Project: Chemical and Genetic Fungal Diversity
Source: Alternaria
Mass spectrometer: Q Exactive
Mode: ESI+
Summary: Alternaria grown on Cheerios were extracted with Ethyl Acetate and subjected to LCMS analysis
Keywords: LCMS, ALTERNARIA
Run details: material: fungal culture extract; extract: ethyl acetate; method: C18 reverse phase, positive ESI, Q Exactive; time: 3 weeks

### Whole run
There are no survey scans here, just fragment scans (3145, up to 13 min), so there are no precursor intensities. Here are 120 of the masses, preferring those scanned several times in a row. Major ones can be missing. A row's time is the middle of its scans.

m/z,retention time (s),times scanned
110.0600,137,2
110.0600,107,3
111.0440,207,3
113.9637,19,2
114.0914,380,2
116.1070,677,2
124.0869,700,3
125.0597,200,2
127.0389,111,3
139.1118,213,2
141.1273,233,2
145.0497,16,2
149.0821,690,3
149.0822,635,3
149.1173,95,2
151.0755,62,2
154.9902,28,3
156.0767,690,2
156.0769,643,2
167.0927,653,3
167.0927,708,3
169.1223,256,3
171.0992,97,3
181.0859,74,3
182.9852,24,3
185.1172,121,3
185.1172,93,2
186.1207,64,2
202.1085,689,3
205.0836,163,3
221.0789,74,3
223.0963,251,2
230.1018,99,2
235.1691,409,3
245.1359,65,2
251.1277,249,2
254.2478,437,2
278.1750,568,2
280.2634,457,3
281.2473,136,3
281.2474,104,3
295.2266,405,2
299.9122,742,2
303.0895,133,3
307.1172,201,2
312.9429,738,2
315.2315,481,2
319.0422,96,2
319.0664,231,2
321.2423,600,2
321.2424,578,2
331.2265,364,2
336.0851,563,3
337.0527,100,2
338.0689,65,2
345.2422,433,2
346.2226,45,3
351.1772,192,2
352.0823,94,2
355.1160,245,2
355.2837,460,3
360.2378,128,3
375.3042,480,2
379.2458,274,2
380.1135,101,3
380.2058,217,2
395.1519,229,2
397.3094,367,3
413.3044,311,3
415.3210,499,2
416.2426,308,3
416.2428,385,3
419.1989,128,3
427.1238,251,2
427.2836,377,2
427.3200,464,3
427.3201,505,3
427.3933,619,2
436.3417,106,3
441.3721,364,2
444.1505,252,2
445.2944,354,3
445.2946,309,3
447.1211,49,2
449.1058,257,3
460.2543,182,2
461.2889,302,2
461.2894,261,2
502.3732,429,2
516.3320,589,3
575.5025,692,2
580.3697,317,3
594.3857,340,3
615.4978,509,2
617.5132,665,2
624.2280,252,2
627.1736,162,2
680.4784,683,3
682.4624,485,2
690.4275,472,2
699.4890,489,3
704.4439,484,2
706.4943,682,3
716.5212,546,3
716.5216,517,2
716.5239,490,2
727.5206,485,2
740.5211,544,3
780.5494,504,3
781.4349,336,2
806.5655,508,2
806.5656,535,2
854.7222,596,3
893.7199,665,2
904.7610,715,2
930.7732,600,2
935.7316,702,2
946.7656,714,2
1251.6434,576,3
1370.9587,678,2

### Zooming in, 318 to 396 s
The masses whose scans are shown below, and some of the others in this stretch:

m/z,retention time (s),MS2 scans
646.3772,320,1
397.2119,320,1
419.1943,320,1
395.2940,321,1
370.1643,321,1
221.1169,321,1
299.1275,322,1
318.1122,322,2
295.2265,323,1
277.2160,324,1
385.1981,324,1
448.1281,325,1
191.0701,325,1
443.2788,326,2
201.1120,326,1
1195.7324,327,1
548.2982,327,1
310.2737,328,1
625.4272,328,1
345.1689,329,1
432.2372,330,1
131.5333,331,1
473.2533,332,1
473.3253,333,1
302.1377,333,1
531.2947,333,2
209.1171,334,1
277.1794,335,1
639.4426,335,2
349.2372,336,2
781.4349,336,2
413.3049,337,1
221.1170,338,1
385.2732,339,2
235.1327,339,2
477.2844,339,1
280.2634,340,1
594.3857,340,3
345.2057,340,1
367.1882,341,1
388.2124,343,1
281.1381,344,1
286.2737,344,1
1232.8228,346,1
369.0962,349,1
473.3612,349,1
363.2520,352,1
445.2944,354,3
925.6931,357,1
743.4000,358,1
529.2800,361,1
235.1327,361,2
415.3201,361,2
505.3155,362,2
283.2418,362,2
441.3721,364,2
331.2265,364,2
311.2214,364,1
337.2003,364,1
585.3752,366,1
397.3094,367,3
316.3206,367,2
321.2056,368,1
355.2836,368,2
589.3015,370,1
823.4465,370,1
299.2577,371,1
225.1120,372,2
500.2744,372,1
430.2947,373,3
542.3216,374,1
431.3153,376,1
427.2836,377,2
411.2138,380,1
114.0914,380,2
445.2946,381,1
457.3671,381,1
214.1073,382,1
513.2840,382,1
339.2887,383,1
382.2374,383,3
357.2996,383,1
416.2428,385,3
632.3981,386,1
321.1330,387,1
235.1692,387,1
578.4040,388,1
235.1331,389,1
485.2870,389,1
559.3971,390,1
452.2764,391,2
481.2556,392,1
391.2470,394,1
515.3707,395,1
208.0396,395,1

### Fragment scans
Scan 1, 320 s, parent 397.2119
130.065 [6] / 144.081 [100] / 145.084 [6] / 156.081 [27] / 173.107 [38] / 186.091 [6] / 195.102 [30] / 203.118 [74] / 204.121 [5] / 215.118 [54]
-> Ion C23H29N2O4+, likely [M+H]+ of C23H28N2O4; structure open.
Peak assignments:
215.118 C13H15N2O+ (loss of C10H14O3)
203.118 C12H15N2O+ (loss of C11H14O3)
195.102 C11H15O3+
186.091 C12H12NO+
173.107 C11H13N2+
156.081 C11H10N+
144.081 C10H10N+
130.065 C9H8N+

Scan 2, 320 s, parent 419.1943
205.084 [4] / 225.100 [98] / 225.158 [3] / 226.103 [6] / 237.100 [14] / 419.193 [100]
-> Appears at about the same time as scan 1, and the two masses fit one molecule, C23H28N2O4, as [M+H]+ there and [M+Na]+ here. So this ion is probably C23H28N2NaO4+.
Peak assignments:
419.193 C23H28N2NaO4+ precursor
237.100 C13H14N2NaO+ (loss of C10H14O3)
225.100 C12H14N2NaO+ (loss of C11H14O3)
205.084 C10H14NaO3+

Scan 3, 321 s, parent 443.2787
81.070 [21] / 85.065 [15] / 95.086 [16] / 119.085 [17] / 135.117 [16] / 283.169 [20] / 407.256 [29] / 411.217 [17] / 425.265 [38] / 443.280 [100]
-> Composition C27H39O5+; not identified further.
Peak assignments:
443.280 C27H39O5+ precursor
283.169 C19H23O2+ (loss of C8H16O3)
135.117 C10H15+
119.085 C9H11+
95.086 C7H11+
85.065 C5H9O+
81.070 C6H9+

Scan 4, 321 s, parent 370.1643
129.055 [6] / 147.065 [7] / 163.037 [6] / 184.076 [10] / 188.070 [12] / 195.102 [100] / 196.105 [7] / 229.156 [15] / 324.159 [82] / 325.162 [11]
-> Ion C21H24NO5+, likely [M+H]+ of C21H23NO5; structure open.
Peak assignments:
324.159 C20H22NO3+ (loss of CH2O2)
195.102 C11H15O3+ (loss of C10H9NO2)
188.070 C11H10NO2+ (loss of C10H14O3)
184.076 C12H10NO+ (loss of C9H14O4)
147.065 C6H11O4+
129.055 C6H9O3+

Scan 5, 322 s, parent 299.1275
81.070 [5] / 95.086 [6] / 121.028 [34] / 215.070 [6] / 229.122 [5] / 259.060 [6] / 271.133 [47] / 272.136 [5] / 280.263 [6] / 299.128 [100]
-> Composition C18H19O4+; not identified further.
Peak assignments:
299.128 C18H19O4+ precursor
271.133 C17H19O3+ (loss of CO)
229.122 C15H17O2+ (loss of C3H2O2)
215.070 C13H11O3+ (loss of C5H8O)
121.028 C7H5O2+ (loss of C11H14O2)
95.086 C7H11+
81.070 C6H9+

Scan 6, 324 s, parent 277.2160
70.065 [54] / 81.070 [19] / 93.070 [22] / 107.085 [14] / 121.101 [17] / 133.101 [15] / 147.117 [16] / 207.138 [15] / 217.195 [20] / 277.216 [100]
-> Precursor loses C2H4O2 to 217.195. Low-mass fragments fit 147.117 C11H15+, 133.101 C10H13+, 121.101 C9H13+, 107.085 C8H11+, 93.070 C7H9+, 81.070 C6H9+, 70.065 C4H8N+. Often a marker: 70.065 (proline immonium); isomers are possible.

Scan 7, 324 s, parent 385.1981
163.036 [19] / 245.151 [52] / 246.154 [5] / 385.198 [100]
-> Ion C21H30NaO5+, likely [M+Na]+ of C21H30O5; structure open.
Peak assignments:
385.198 C21H30NaO5+ precursor
245.151 C14H22NaO2+ (loss of C7H8O3)
163.036 C7H8NaO3+
Candidates for C21H30O5 [M+Na]+, with the chance of each:
0.06 Talarolutin A, CC1CC(=O)C2=C(O1)OC1(C)CCC3C(C)(C)C(O)CC(=O)C3(C)C1C2
0.04 CC1CC(=O)C2=C(O1)OC1(C)CCC3(O)C(C)(C)CCC(=O)C3(C)C1C2
0.90 other

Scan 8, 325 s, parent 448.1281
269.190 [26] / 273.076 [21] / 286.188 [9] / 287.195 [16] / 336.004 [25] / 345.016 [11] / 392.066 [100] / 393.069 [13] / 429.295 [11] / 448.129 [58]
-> Likely metal adduct ion.

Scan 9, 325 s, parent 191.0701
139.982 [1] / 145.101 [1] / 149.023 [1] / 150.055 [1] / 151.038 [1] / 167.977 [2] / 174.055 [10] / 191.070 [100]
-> Composition C11H11O3+; not identified further. A better scan would help confirm this.

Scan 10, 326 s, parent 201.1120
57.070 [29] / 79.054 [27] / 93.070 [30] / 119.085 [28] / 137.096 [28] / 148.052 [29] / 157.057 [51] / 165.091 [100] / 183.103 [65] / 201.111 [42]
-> Ion C10H17O4+, likely [M+H]+ of C10H16O4; structure open.
Peak assignments:
201.111 C10H17O4+ precursor
165.091 C10H13O2+ (loss of 2 H2O)
137.096 C9H13O+ (loss of CH2O2 + H2O)
119.085 C9H11+
93.070 C7H9+ (loss of C3H8O4)
79.054 C6H7+ (loss of C4H10O4)
57.070 C4H9+ (loss of C6H8O4)

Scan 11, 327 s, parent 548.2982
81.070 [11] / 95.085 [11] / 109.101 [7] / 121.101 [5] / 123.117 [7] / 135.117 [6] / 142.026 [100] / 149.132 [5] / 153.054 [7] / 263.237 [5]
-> [M+H]+ of C26H46NO9P; best candidate, uncertain: AKML D, CC1CCCC=CCCCCCCCCC(O)C(O)C2OC2C(OP(=O)(O)OCCN)CC=CC(=O)O1.
Peak assignments:
263.237 C18H31O+
153.054 C8H9O3+
149.132 C11H17+
142.026 C2H9NO4P+
135.117 C10H15+
123.117 C9H15+
121.101 C9H13+
109.101 C8H13+
95.085 C7H11+
81.070 C6H9+
Candidates for C26H46NO9P [M+H]+, with the chance of each:
0.67 AKML D, CC1CCCC=CCCCCCCCCC(O)C(O)C2OC2C(OP(=O)(O)OCCN)CC=CC(=O)O1
0.33 other

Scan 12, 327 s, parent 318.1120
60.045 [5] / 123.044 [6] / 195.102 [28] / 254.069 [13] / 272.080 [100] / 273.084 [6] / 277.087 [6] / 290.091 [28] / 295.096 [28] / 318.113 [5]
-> Low-mass fragments fit 123.044 C7H7O2+, 60.045 C2H6NO+.

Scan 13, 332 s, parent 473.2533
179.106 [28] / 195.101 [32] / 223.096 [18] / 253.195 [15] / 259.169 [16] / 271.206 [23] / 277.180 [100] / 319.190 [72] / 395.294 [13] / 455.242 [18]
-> Composition C27H37O7+; not identified further.
Peak assignments:
455.242 C27H35O6+ (loss of H2O)
319.190 C19H27O4+ (loss of C8H10O3)
277.180 C17H25O3+ (loss of C10H12O4)
271.206 C19H27O+
259.169 C17H23O2+
253.195 C19H25+
223.096 C12H15O4+
195.101 C11H15O3+
179.106 C11H15O2+

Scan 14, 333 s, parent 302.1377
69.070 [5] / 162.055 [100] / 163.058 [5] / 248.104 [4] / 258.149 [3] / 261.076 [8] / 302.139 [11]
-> Ion formula probably C17H20NO4+.
Peak assignments:
302.139 C17H20NO4+ precursor
162.055 C9H8NO2+ (loss of C8H12O2)
69.070 C5H9+

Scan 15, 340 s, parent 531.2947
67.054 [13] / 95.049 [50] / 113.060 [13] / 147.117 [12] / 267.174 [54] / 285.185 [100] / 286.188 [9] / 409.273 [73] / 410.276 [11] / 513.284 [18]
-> Ion formula probably C30H43O8+.
Peak assignments:
513.284 C30H41O7+ (loss of H2O)
409.273 C27H37O3+ (loss of C3H6O5)
285.185 C19H25O2+
267.174 C19H23O+
147.117 C11H15+
113.060 C6H9O2+
95.049 C6H7O+
67.054 C5H7+

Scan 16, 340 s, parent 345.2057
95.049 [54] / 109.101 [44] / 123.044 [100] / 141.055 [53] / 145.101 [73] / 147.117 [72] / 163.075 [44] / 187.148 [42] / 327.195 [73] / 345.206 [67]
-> Composition C21H29O4+; not identified further.
Peak assignments:
345.206 C21H29O4+ precursor
327.195 C21H27O3+ (loss of H2O)
187.148 C14H19+ (loss of C7H10O4)
163.075 C10H11O2+ (loss of C11H18O2)
147.117 C11H15+ (loss of C10H14O4)
145.101 C11H13+
141.055 C7H9O3+
123.044 C7H7O2+
109.101 C8H13+
95.049 C6H7O+

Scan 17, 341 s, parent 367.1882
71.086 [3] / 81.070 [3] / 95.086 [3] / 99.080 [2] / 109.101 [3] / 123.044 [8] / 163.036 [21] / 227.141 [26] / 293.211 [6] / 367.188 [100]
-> Ion C21H28NaO4+, likely [M+Na]+ of C21H28O4; structure open.
Peak assignments:
367.188 C21H28NaO4+ precursor
227.141 C14H20NaO+ (loss of C7H8O3)
163.036 C7H8NaO3+
123.044 C7H7O2+
109.101 C8H13+
99.080 C6H11O+
95.086 C7H11+
81.070 C6H9+
71.086 C5H11+

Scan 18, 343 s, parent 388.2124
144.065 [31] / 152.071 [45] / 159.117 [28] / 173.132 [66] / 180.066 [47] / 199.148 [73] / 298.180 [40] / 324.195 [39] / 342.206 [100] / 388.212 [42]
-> Composition C22H30NO5+; not identified further.
Peak assignments:
388.212 C22H30NO5+ precursor
342.206 C21H28NO3+ (loss of CH2O2)
324.195 C21H26NO2+ (loss of CH2O2 + H2O)
298.180 C19H24NO2+ (loss of C3H6O3)
199.148 C15H19+ (loss of C7H11NO5)
180.066 C9H10NO3+
173.132 C13H17+
159.117 C12H15+
152.071 C8H10NO2+
144.065 C6H10NO3+

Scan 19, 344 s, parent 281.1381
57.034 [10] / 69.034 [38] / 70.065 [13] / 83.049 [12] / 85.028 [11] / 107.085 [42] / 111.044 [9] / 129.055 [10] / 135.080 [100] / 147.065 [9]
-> Formula C15H20O5 ([M+H]+), rings plus double bonds: 6. No structure assigned.
Peak assignments:
147.065 C6H11O4+ (loss of C9H10O)
135.080 C9H11O+ (loss of C6H10O4)
129.055 C6H9O3+ (loss of C9H12O2)
111.044 C6H7O2+ (loss of C9H14O3)
107.085 C8H11+ (loss of C7H10O5)
85.028 C4H5O2+ (loss of C11H16O3)
83.049 C5H7O+ (loss of C10H14O4)
69.034 C4H5O+
57.034 C3H5O+

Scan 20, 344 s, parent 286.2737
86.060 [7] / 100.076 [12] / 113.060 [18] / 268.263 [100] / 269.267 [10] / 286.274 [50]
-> Ion C17H36NO2+, likely [M+H]+ of C17H35NO2; structure open.
Peak assignments:
286.274 C17H36NO2+ precursor
268.263 C17H34NO+ (loss of H2O)
113.060 C6H9O2+
100.076 C5H10NO+ (loss of C12H26O)
86.060 C4H8NO+

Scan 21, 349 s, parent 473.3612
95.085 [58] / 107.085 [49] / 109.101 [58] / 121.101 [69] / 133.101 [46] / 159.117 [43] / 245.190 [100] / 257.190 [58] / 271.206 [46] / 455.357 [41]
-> Composition C30H49O4+; not identified further.
Peak assignments:
271.206 C19H27O+
257.190 C18H25O+
245.190 C17H25O+
159.117 C12H15+
133.101 C10H13+
121.101 C9H13+
109.101 C8H13+
107.085 C8H11+
95.085 C7H11+

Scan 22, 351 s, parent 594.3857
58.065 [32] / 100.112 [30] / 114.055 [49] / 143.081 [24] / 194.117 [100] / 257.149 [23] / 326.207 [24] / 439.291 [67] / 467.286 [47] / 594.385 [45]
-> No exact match. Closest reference: destruxin B2, CC(C)CC1OC(=O)CCNC(=O)C(C)N(C)C(=O)C(C(C)C)N(C)C(=O)C(C(C)C)NC(=O)C2CCCN2C1=O ([M+H]+ 580.3705), shifted by +14.0157 (+CH2). Formula C30H51N5O7, [M+H]+. The formula is firmer than the structure.
Peak assignments:
594.385 C30H52N5O7+ precursor
467.286 C23H39N4O6+ (loss of C7H13NO)
439.291 C22H39N4O5+ (loss of C8H13NO2)
194.117 C11H16NO2+
114.055 C5H8NO2+
100.112 C6H14N+
58.065 C3H8N+

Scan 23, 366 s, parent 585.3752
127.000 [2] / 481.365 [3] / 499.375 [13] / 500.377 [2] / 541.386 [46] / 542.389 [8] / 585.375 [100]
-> Ion C33H54NaO7+, likely [M+Na]+ of C33H54O7; structure open.
Peak assignments:
585.375 C33H54NaO7+ precursor
541.386 C32H54NaO5+ (loss of CO2)
499.375 C30H52NaO4+ (loss of C3H2O3)
481.365 C30H50NaO3+ (loss of C3H4O4)
127.000 C3H4NaO4+

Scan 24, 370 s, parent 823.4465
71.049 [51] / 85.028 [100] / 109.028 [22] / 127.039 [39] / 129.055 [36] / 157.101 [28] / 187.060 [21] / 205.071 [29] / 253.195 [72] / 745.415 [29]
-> Ion C43H67O15+, likely [M+H]+ of C43H66O15; structure open. Likely class: Steroids and steroid derivatives.
Peak assignments:
745.415 C41H61O12+ (loss of C2H6O3)
253.195 C19H25+
205.071 C8H13O6+
187.060 C8H11O5+
157.101 C12H13+
129.055 C6H9O3+
127.039 C6H7O3+
109.028 C6H5O2+
85.028 C4H5O2+
71.049 C4H7O+

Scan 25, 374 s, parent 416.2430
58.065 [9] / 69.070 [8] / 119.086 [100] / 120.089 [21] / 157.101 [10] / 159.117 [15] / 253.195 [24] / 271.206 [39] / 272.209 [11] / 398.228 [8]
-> Composition C24H34NO5+; not identified further.
Peak assignments:
271.206 C19H27O+ (loss of C5H7NO4)
253.195 C19H25+ (loss of C5H9NO5)
159.117 C12H15+
157.101 C12H13+
119.086 C9H11+
69.070 C5H9+
58.065 C3H8N+

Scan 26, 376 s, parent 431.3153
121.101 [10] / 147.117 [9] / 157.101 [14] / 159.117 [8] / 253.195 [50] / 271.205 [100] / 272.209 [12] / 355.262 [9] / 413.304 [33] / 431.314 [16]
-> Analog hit: diosgenin | CC1CCC2(OC1)OC1CC3C4CC=C5CC(O)CCC5(C)C4CCC3(C)C1C2C | [M+H]+ | delta +15.9949 | +O. So [M+H]+ of C27H42O4. Treat the relationship as a lead only.
Peak assignments:
431.314 C27H43O4+ precursor
271.205 C19H27O+ (loss of C8H16O3)
253.195 C19H25+ (loss of C8H18O4)
159.117 C12H15+
157.101 C12H13+
147.117 C11H15+
121.101 C9H13+

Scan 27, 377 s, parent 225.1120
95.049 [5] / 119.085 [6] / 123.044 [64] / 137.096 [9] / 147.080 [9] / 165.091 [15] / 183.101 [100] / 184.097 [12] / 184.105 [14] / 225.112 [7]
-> Ion C12H17O4+, likely [M+H]+ of C12H16O4; structure open.
Peak assignments:
225.112 C12H17O4+ precursor
183.101 C10H15O3+ (loss of C2H2O)
165.091 C10H13O2+ (loss of C2H4O2)
147.080 C10H11O+ (loss of C2H6O3)
137.096 C9H13O+ (loss of C3H4O3)
123.044 C7H7O2+ (loss of C5H10O2)
119.085 C9H11+ (loss of C3H6O4)
95.049 C6H7O+ (loss of C6H10O3)

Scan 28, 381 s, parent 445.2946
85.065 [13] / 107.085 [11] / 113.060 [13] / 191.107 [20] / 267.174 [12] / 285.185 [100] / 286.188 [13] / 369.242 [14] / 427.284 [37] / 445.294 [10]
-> Composition C27H41O5+; not identified further.
Peak assignments:
445.294 C27H41O5+ precursor
427.284 C27H39O4+ (loss of H2O)
369.242 C24H33O3+ (loss of C3H8O2)
285.185 C19H25O2+ (loss of C8H16O3)
267.174 C19H23O+ (loss of C8H18O4)
191.107 C12H15O2+
113.060 C6H9O2+
107.085 C8H11+
85.065 C5H9O+

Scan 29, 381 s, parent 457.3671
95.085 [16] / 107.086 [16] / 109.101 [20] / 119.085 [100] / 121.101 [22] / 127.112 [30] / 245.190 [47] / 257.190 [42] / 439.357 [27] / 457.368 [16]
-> Ion C30H49O3+, likely [M+H]+ of C30H48O3; structure open.
Peak assignments:
457.368 C30H49O3+ precursor
439.357 C30H47O2+ (loss of H2O)
257.190 C18H25O+
245.190 C17H25O+
127.112 C8H15O+
121.101 C9H13+
119.085 C9H11+
109.101 C8H13+
107.086 C8H11+
95.085 C7H11+

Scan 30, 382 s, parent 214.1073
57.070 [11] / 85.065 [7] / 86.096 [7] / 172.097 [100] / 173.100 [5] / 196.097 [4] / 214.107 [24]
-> Composition C10H16NO4+; not identified further.
Peak assignments:
214.107 C10H16NO4+ precursor
196.097 C10H14NO3+ (loss of H2O)
172.097 C8H14NO3+ (loss of C2H2O)
86.096 C5H12N+ (loss of C5H4O4)
85.065 C5H9O+ (loss of C5H7NO3)
57.070 C4H9+ (loss of C6H7NO4)

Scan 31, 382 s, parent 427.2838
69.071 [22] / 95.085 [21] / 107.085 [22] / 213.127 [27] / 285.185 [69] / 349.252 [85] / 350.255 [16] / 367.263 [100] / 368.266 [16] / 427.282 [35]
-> Composition C27H39O4+; not identified further.
Peak assignments:
427.282 C27H39O4+ precursor
367.263 C25H35O2+ (loss of C2H4O2)
349.252 C25H33O+ (loss of C2H6O3)
285.185 C19H25O2+ (loss of C8H14O2)
213.127 C15H17O+
107.085 C8H11+
95.085 C7H11+
69.071 C5H9+

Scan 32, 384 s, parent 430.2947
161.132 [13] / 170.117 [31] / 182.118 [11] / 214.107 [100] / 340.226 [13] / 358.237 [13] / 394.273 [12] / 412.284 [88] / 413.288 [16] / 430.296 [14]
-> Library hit: CCC(C)c1c(O)c(C(=O)C2C3C(C)CC(C)CC3C=CC2C2(C)OC2C)c(O)n1C; C26H39NO4; [M+H]+.
Peak assignments:
430.296 C26H40NO4+ precursor
412.284 C26H38NO3+ (loss of H2O)
394.273 C26H36NO2+ (loss of 2 H2O)
358.237 C22H32NO3+ from *C1C=CC2CC(C)CC(C)C2C1C(=O)c1c(O)c(C(C)CC)n(C)c1O
340.226 C22H30NO2+ (loss of C4H10O2)
214.107 C10H16NO4+
182.118 C10H16NO2+
170.117 C9H16NO2+ from *c1c(O)c(C(C)CC)n(C)c1O
161.132 C12H17+

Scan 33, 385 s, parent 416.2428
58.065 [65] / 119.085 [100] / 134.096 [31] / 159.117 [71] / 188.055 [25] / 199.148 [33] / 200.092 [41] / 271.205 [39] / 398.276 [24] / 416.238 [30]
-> Ion formula probably C24H34NO5+.
Peak assignments:
416.238 C24H34NO5+ precursor
271.205 C19H27O+ (loss of C5H7NO4)
200.092 C9H14NO4+
199.148 C15H19+
188.055 C7H10NO5+
159.117 C12H15+
134.096 C9H12N+
119.085 C9H11+
58.065 C3H8N+

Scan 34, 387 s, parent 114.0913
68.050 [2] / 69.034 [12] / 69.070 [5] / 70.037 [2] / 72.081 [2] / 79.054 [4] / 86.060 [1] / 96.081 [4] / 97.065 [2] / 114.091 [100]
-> Composition C6H12NO+; not identified further.
Peak assignments:
114.091 C6H12NO+ precursor
97.065 C6H9O+ (loss of NH3)
96.081 C6H10N+ (loss of H2O)
86.060 C4H8NO+ (loss of C2H4)
79.054 C6H7+ (loss of H2O + NH3)
72.081 C4H10N+ (loss of C2H2O)
69.070 C5H9+ (loss of CH3NO)
69.034 C4H5O+ (loss of C2H7N)
68.050 C4H6N+ (loss of C2H6O)

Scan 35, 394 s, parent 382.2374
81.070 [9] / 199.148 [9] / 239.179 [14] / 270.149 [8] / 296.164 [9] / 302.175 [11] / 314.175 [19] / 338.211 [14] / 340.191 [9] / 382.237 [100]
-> Composition C24H32NO3+; not identified further.
Peak assignments:
382.237 C24H32NO3+ precursor
340.191 C21H26NO3+ (loss of C3H6)
338.211 C22H28NO2+ (loss of C2H4O)
314.175 C19H24NO3+ (loss of C5H8)
302.175 C18H24NO3+ (loss of C6H8)
296.164 C19H22NO2+ (loss of C5H10O)
270.149 C17H20NO2+ (loss of C7H12O)
239.179 C18H23+ (loss of C6H9NO3)
199.148 C15H19+ (loss of C9H13NO3)
81.070 C6H9+

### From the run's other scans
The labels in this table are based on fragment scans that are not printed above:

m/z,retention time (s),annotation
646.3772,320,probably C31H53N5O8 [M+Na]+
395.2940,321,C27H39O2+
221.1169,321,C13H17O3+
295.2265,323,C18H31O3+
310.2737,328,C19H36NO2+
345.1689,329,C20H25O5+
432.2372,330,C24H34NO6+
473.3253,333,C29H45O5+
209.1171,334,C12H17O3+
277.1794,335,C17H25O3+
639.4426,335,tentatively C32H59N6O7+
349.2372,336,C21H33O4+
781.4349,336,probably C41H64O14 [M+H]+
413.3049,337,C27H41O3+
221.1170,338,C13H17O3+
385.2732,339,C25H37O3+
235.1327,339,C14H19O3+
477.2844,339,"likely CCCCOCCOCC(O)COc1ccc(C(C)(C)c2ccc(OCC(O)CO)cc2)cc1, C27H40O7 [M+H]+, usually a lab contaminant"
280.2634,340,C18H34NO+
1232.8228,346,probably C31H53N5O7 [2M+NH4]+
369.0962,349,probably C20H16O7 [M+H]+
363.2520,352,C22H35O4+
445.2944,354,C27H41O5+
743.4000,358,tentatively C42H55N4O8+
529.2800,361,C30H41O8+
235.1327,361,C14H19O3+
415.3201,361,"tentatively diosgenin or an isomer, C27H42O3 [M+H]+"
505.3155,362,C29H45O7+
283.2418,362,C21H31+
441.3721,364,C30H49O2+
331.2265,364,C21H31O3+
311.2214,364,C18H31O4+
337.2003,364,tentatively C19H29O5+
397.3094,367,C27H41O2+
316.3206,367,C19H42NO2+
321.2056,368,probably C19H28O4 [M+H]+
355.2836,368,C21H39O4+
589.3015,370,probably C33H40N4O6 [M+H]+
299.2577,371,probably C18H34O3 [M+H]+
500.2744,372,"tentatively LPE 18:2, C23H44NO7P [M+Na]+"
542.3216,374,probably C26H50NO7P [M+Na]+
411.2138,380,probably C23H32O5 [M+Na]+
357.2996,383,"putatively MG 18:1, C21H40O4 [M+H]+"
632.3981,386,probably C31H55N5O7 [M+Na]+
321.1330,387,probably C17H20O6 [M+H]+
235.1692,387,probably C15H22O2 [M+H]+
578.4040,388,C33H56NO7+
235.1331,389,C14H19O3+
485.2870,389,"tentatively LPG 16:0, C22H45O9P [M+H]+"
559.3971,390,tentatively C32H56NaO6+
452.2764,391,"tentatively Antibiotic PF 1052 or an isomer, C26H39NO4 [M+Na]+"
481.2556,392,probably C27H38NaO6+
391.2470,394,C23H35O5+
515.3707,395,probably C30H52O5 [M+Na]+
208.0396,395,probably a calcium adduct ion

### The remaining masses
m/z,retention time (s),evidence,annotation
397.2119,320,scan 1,probably C23H28N2O4 [M+H]+
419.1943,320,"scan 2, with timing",probably [M+Na]+ of the molecule that gives 397.2119 (C23H28N2O4)
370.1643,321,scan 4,probably C21H23NO5 [M+H]+
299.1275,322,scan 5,C18H19O4+
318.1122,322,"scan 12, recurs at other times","no label (perhaps background, or a peak's tail)"
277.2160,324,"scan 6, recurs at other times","no label (perhaps background, or a peak's tail)"
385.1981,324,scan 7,probably C21H30O5 [M+Na]+
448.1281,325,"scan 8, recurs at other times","probably a metal adduct ion (perhaps background, or a peak's tail)"
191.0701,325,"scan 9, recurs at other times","probably C11H11O3+ (perhaps background, or a peak's tail)"
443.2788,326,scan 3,C27H39O5+
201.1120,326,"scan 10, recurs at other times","probably C10H16O4 [M+H]+ (perhaps background, or a peak's tail)"
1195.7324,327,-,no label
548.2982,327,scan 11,"tentatively AKML D, C26H46NO9P [M+H]+"
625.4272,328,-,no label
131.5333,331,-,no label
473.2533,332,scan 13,C27H37O7+
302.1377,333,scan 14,tentatively C17H20NO4+
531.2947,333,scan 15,tentatively C30H43O8+
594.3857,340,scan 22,probably C30H51N5O7 [M+H]+
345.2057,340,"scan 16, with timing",probably [M+H]+ of the molecule that gives 367.1882 (C21H28O4)
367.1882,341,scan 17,probably C21H28O4 [M+Na]+
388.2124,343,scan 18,C22H30NO5+
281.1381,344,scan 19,probably C15H20O5 [M+H]+
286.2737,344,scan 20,probably C17H35NO2 [M+H]+
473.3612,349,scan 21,C30H49O4+
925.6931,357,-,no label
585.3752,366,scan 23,probably C33H54O7 [M+Na]+
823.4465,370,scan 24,probably C43H66O15 [M+H]+
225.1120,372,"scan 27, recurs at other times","probably C12H16O4 [M+H]+ (perhaps background, or a peak's tail)"
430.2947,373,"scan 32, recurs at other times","putatively CCC(C)c1c(O)c(C(=O)C2C3C(C)CC(C)CC3C=CC2C2(C)OC2C)c(O)n1C, C26H39NO4 [M+H]+ (perhaps background, or a peak's tail)"
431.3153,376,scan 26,probably C27H42O4 [M+H]+
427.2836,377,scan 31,C27H39O4+
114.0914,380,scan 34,C6H12NO+
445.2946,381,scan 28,C27H41O5+
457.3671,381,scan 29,probably C30H48O3 [M+H]+
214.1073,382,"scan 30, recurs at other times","C10H16NO4+ (perhaps background, or a peak's tail)"
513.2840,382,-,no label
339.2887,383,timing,probably [M+H-H2O]+ of the molecule that gives 357.2996 (putatively MG 18:1)
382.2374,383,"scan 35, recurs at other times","C24H32NO3+ (perhaps background, or a peak's tail)"
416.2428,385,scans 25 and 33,C24H34NO5+

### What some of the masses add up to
- At 320 s, 2 masses probably come from one molecule, C23H28N2O4: 397.2119 [M+H]+ and 419.1943 [M+Na]+.
- At 341 s, 2 masses probably come from one molecule, C21H28O4: 367.1882 [M+Na]+ and 345.2057 [M+H]+.
- At 383 s, 2 masses probably come from one molecule, putatively MG 18:1 (C21H40O4): 357.2996 [M+H]+ and 339.2887 [M+H-H2O]+.